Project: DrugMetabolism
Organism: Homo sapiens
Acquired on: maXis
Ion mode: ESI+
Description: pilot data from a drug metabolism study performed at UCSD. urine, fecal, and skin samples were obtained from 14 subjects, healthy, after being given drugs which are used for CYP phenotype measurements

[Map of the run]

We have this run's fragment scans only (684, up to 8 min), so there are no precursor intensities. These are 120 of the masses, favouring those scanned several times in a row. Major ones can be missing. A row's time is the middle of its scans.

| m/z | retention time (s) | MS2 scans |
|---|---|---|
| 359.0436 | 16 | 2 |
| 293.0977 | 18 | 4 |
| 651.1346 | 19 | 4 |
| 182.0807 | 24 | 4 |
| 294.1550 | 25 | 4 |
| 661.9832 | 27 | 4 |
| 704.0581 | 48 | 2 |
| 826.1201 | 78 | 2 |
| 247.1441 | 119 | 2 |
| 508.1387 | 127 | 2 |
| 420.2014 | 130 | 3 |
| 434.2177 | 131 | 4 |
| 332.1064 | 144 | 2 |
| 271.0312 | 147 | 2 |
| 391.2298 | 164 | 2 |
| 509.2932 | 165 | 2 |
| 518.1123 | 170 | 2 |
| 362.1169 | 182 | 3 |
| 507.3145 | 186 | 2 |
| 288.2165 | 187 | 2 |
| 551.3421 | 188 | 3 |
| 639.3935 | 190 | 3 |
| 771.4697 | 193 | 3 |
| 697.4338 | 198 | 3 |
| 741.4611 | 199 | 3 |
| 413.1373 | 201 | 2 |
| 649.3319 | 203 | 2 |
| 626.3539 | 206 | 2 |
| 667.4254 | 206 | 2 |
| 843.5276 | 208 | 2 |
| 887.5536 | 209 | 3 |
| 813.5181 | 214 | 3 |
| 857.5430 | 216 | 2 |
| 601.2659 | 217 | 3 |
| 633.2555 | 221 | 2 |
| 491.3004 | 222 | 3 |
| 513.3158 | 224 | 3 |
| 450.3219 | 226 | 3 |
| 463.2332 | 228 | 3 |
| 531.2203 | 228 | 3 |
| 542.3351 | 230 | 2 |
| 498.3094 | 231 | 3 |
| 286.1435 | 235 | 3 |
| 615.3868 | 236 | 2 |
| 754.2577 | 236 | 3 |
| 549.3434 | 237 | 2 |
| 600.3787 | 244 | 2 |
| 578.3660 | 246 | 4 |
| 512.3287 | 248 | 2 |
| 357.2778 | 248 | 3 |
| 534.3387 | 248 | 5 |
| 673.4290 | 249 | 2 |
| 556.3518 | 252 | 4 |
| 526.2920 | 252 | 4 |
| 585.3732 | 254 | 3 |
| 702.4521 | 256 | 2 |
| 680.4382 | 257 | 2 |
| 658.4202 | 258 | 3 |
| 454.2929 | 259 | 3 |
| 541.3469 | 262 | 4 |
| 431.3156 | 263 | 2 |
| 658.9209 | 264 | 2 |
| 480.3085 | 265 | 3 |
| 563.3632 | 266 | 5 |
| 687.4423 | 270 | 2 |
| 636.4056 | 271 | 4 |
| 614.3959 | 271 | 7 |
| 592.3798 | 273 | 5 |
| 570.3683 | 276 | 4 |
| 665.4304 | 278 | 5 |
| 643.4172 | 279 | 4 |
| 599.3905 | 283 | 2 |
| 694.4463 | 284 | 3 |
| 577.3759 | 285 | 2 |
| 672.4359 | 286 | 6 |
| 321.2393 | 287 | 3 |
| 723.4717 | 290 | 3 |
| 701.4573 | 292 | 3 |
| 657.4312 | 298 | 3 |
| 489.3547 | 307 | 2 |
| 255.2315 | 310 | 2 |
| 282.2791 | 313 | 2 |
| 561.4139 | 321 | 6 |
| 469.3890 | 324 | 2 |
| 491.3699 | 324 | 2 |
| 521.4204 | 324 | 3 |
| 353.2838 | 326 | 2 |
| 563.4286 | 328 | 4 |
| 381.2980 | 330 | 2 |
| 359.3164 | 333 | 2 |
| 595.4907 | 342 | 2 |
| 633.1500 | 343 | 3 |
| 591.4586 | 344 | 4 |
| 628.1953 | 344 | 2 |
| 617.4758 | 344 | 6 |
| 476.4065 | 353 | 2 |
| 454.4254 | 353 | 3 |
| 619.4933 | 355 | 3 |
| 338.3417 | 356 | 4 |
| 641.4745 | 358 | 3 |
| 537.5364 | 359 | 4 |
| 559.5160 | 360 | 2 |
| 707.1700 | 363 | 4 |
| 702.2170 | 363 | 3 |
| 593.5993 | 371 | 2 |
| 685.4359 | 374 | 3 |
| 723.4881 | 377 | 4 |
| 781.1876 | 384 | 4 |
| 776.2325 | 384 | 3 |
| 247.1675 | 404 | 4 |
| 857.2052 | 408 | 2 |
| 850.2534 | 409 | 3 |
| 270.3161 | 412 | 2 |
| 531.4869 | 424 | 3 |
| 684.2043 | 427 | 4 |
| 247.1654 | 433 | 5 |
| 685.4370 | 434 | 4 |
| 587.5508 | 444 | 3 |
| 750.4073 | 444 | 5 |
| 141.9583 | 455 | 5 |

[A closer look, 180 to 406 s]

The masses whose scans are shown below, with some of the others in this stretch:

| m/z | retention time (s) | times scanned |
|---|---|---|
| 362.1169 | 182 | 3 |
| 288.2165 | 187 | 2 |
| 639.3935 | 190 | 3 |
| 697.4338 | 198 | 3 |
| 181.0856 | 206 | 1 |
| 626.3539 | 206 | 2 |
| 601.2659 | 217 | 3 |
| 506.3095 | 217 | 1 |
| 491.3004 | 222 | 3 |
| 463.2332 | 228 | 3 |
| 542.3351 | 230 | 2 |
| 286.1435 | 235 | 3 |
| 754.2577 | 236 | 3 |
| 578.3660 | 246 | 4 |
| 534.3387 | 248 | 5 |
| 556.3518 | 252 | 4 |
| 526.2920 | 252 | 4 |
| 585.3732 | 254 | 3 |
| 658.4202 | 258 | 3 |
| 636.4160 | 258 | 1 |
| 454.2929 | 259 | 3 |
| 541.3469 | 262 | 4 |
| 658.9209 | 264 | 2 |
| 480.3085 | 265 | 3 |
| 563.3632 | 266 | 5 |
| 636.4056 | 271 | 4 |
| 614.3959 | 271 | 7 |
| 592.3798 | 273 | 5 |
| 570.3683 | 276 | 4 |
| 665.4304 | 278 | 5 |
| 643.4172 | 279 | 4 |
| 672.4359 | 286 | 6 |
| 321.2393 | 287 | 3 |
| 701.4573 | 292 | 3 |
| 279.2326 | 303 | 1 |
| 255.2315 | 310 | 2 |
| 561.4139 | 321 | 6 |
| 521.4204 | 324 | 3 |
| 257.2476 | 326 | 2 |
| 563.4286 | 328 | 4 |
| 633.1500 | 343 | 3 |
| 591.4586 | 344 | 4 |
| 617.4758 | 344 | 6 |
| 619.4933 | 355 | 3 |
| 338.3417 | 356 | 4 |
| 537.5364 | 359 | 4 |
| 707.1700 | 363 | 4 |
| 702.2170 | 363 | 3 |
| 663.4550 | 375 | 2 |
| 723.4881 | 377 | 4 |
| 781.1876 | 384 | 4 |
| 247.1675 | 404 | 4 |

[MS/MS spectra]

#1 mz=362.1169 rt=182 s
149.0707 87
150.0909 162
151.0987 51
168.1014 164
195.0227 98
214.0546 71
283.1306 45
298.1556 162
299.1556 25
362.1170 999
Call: Fragment formulas: 298.1556 C17H20N3O2+, 168.1014 C9H14NO2+, 150.0909 C9H12NO+. Omeprazole sulfone, COc1ccc2nc(S(=O)(=O)Cc3ncc(C)c(OC)c3C)[nH]c2c1; C17H19N3O4S, [M+H]+. No standard was run. Confidence 0.95. Likely class: Benzimidazoles.
Candidates for C17H19N3O4S [M+H]+, with the chance of each:
Omeprazole sulfone, COc1ccc2nc(S(=O)(=O)Cc3ncc(C)c(OC)c3C)[nH]c2c1 95%
none of these 5%

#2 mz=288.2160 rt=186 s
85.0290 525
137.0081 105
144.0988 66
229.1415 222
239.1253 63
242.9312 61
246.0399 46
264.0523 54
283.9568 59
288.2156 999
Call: Assigned ions: 229.1415 C12H21O4+, 85.0290 C4H5O2+. Ion formula C15H30NO4+; adduct and structure open. Confidence 0.99. Likely class: Fatty Acyls.

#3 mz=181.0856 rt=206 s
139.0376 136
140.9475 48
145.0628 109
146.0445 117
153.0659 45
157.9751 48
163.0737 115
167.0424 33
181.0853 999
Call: Fragment formulas: 163.0737 C10H11O2+, 145.0628 C10H9O+, 139.0376 C7H7O3+. Likely formula C10H12O3 ([M+H]+, ion C10H13O3+). Confidence 0.95.
Candidates for C10H12O3 [M+H]+, with the chance of each:
1-(2,4-Dihydroxyphenyl)-1-butanone, CCCC(=O)c1ccc(O)cc1O 41%
4-hydroxy-6-pent-4-enylpyran-2-one, C=CCCCc1cc(O)cc(=O)o1 4%
5-(2-hydroxyphenyl)oxolan-2-ol, Oc1ccccc1C1CCC(O)O1 3%
none of these 52%

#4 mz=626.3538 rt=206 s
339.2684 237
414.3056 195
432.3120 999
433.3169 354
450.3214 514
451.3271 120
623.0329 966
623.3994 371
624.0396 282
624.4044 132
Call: Likely formula C32H51NO11 ([M+H]+, ion C32H52NO11+). Confidence 0.97. Likely class: Steroids and steroid derivatives.
Candidates for C32H51NO11 [M+H]+, with the chance of each:
Glycochenodeoxycholic acid 3-glucuronide, CC(CCC(=O)NCC(=O)O)C1CCC2C3C(O)CC4CC(OC5OC(C(=O)O)C(O)C(O)C5O)CCC4(C)C3CCC12C 24%
CC(CCC(=O)NCC(=O)O)C1CCC2C3CCC4CC(OC5OC(C(=O)O)C(O)C(O)C5O)CCC4(C)C3CC(O)C12C (in silico) 5%
none of these 71%

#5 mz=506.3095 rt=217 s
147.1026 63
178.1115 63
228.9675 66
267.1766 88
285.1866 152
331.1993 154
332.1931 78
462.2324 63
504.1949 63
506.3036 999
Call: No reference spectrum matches. Formula: undetermined.

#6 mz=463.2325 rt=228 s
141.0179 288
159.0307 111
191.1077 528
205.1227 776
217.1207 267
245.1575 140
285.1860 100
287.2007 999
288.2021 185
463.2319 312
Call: Assigned ions: 287.2007 C19H27O2+, 205.1227 C13H17O2+. Ion formula C25H35O8+; adduct and structure open. Confidence 0.98.

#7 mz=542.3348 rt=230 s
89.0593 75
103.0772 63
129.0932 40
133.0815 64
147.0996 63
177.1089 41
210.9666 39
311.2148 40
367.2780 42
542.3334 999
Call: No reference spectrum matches. Formula: undetermined. Small ions: 89.0593 C4H9O2+. Commonly read as 89.0593 (polyethylene glycol unit), though other structures fit.

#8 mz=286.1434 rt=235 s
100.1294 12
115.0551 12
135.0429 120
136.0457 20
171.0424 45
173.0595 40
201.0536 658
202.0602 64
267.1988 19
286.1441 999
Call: Assigned ions: 201.0536 C12H9O3+, 173.0595 C11H9O2+, 171.0424 C11H7O2+, 135.0429 C8H7O2+. Ion formula C17H20NO3+; adduct and structure open. Confidence 1.00. Likely class: Benzodioxoles.

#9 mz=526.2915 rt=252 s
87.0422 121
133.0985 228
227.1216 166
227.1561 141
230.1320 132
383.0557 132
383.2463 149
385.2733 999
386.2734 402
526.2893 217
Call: lysophosphatidylethanolamine; LPE 22:6; C27H44NO7P; [M+H]+. The chain is known only by its carbons and double bonds.

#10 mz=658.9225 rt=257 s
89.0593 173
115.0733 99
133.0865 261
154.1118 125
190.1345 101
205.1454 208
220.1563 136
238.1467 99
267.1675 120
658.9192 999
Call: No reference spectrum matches. Formula: undetermined. Small ions: 89.0593 C4H9O2+. Commonly read as 89.0593 (polyethylene glycol unit), though other structures fit.

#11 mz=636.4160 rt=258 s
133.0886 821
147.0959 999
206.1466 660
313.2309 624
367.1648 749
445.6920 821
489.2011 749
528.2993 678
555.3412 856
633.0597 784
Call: Ion formula probably C28H62NO14+. This spectrum alone may not be enough to confirm it.

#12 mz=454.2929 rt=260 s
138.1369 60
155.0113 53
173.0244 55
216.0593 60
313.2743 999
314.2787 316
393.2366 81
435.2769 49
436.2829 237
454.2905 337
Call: Assigned product ions: 436.2829 C21H43NO6P+, 313.2743 C19H37O3+. Fragments are those of a lysophosphatidylethanolamine. Mass fits LPE 16:0, C21H44NO7P, as [M+H]+. Branching and the place of the chain on the backbone are not determined.

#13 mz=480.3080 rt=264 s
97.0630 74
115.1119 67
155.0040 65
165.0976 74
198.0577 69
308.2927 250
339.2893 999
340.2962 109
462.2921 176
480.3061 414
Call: Assigned ions: 462.2921 C23H45NO6P+, 339.2893 C21H39O3+, 308.2927 C20H38NO+, 97.0630 C6H9O+. Lipid: LPE 18:1 (C23H46NO7P, [M+H]+).

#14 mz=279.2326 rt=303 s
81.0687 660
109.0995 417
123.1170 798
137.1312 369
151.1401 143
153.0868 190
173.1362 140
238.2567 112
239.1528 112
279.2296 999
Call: Fragment formulas: 137.1312 C10H17+, 123.1170 C9H15+, 109.0995 C8H13+, 81.0687 C6H9+. Ion formula C18H31O2+; adduct and structure open. Confidence 0.97.

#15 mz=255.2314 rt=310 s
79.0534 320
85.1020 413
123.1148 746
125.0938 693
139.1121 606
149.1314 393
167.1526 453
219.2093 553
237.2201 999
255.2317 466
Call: Assigned product ions: 237.2201 C16H29O+, 123.1148 C9H15+. Ion formula C16H31O2+; adduct and structure open. Confidence 0.99.

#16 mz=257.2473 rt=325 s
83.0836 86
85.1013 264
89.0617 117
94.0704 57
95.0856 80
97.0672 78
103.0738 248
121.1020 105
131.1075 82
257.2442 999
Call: Fragments: 121.1020 C9H13+, 103.0738 C5H11O2+, 85.1013 C6H13+. Likely formula C16H32O2 ([M+H]+, ion C16H33O2+). Confidence 0.91. Likely class: Fatty Acyls.
Candidates for C16H32O2 [M+H]+, with the chance of each:
Methyl pentadecanoate, CCCCCCCCCCCCCCC(=O)OC 25%
none of these 75%

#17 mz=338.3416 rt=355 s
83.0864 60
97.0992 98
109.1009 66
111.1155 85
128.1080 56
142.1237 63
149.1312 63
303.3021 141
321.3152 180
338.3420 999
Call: Assigned ions: 321.3152 C22H41O+, 303.3021 C22H39+, 111.1155 C8H15+, 97.0992 C7H13+. Likely formula C22H43NO ([M+H]+, ion C22H44NO+). Confidence 0.96. Likely class: Fatty Acyls.

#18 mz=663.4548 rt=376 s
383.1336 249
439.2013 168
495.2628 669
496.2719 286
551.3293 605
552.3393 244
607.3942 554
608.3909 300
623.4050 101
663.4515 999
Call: Peaks explained: 551.3293 C34H48O4P+, 495.2628 C30H40O4P+. Ion formula C42H64O4P+; adduct and structure open. Confidence 0.99. Likely class: Organic phosphoric acids and derivatives.

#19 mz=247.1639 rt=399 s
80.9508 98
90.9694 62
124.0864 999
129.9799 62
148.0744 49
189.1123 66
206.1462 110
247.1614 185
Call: Fragment formulas: 189.1123 C10H13N4+, 124.0864 C6H10N3+. Ion formula C12H19N6+; adduct and structure open. Confidence 0.92.

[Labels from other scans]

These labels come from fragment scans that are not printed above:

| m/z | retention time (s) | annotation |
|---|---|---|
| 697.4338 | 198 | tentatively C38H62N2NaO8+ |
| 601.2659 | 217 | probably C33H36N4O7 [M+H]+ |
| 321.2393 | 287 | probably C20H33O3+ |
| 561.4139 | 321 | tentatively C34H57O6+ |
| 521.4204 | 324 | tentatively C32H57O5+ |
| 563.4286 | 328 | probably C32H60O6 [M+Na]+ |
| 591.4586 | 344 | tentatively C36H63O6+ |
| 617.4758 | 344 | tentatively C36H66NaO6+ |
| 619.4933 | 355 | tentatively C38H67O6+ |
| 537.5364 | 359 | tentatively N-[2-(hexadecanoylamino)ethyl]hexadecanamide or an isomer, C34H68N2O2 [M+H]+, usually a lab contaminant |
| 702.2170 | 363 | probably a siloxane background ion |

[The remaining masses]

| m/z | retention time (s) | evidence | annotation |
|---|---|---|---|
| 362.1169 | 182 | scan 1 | Omeprazole sulfone, C17H19N3O4S [M+H]+ |
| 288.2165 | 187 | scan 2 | C15H30NO4+ |
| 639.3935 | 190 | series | likely a PEG-type polymer or detergent, one of a series with steps of C2H4O |
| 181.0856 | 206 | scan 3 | probably C10H12O3 [M+H]+ |
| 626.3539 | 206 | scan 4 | probably C32H51NO11 [M+H]+ |
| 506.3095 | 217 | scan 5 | unknown |
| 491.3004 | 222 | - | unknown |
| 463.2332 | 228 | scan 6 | C25H35O8+ |
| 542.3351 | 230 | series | likely a PEG-type polymer or detergent, one of a series with steps of C2H4O |
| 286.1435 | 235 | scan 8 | C17H20NO3+ |
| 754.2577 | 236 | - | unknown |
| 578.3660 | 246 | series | likely a PEG-type polymer or detergent, one of a series with steps of C2H4O |
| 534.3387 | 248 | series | likely a PEG-type polymer or detergent, one of a series with steps of C2H4O |
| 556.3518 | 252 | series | likely a PEG-type polymer or detergent, one of a series with steps of C2H4O |
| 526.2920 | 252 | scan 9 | LPE 22:6, C27H44NO7P [M+H]+ |
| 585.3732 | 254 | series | likely a PEG-type polymer or detergent, one of a series with steps of C2H4O |
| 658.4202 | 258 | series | likely a PEG-type polymer or detergent, one of a series with steps of C2H4O |
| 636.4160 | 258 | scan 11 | tentatively C28H62NO14+ |
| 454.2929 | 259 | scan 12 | LPE 16:0, C21H44NO7P [M+H]+ |
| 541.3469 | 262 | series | likely a PEG-type polymer or detergent, one of a series with steps of C2H4O |
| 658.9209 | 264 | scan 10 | unknown |
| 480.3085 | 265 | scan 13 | LPE 18:1, C23H46NO7P [M+H]+ |
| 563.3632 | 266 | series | likely a PEG-type polymer or detergent, one of a series with steps of C2H4O |
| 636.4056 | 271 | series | likely a PEG-type polymer or detergent, one of a series with steps of C2H4O |
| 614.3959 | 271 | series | likely a PEG-type polymer or detergent, one of a series with steps of C2H4O |
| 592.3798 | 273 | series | likely a PEG-type polymer or detergent, one of a series with steps of C2H4O |
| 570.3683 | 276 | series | likely a PEG-type polymer or detergent, one of a series with steps of C2H4O |
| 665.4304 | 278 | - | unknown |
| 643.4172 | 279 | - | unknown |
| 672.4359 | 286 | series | likely a PEG-type polymer or detergent, one of a series with steps of C2H4O |
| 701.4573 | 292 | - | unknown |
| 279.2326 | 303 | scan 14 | C18H31O2+ |
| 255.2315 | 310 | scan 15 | C16H31O2+ |
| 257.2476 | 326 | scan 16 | probably C16H32O2 [M+H]+ |
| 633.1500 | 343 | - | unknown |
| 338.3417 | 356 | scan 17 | probably C22H43NO [M+H]+ |
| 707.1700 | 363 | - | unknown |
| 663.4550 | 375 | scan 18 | C42H64O4P+ |
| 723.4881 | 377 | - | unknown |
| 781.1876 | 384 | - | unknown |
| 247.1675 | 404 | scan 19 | C12H19N6+ |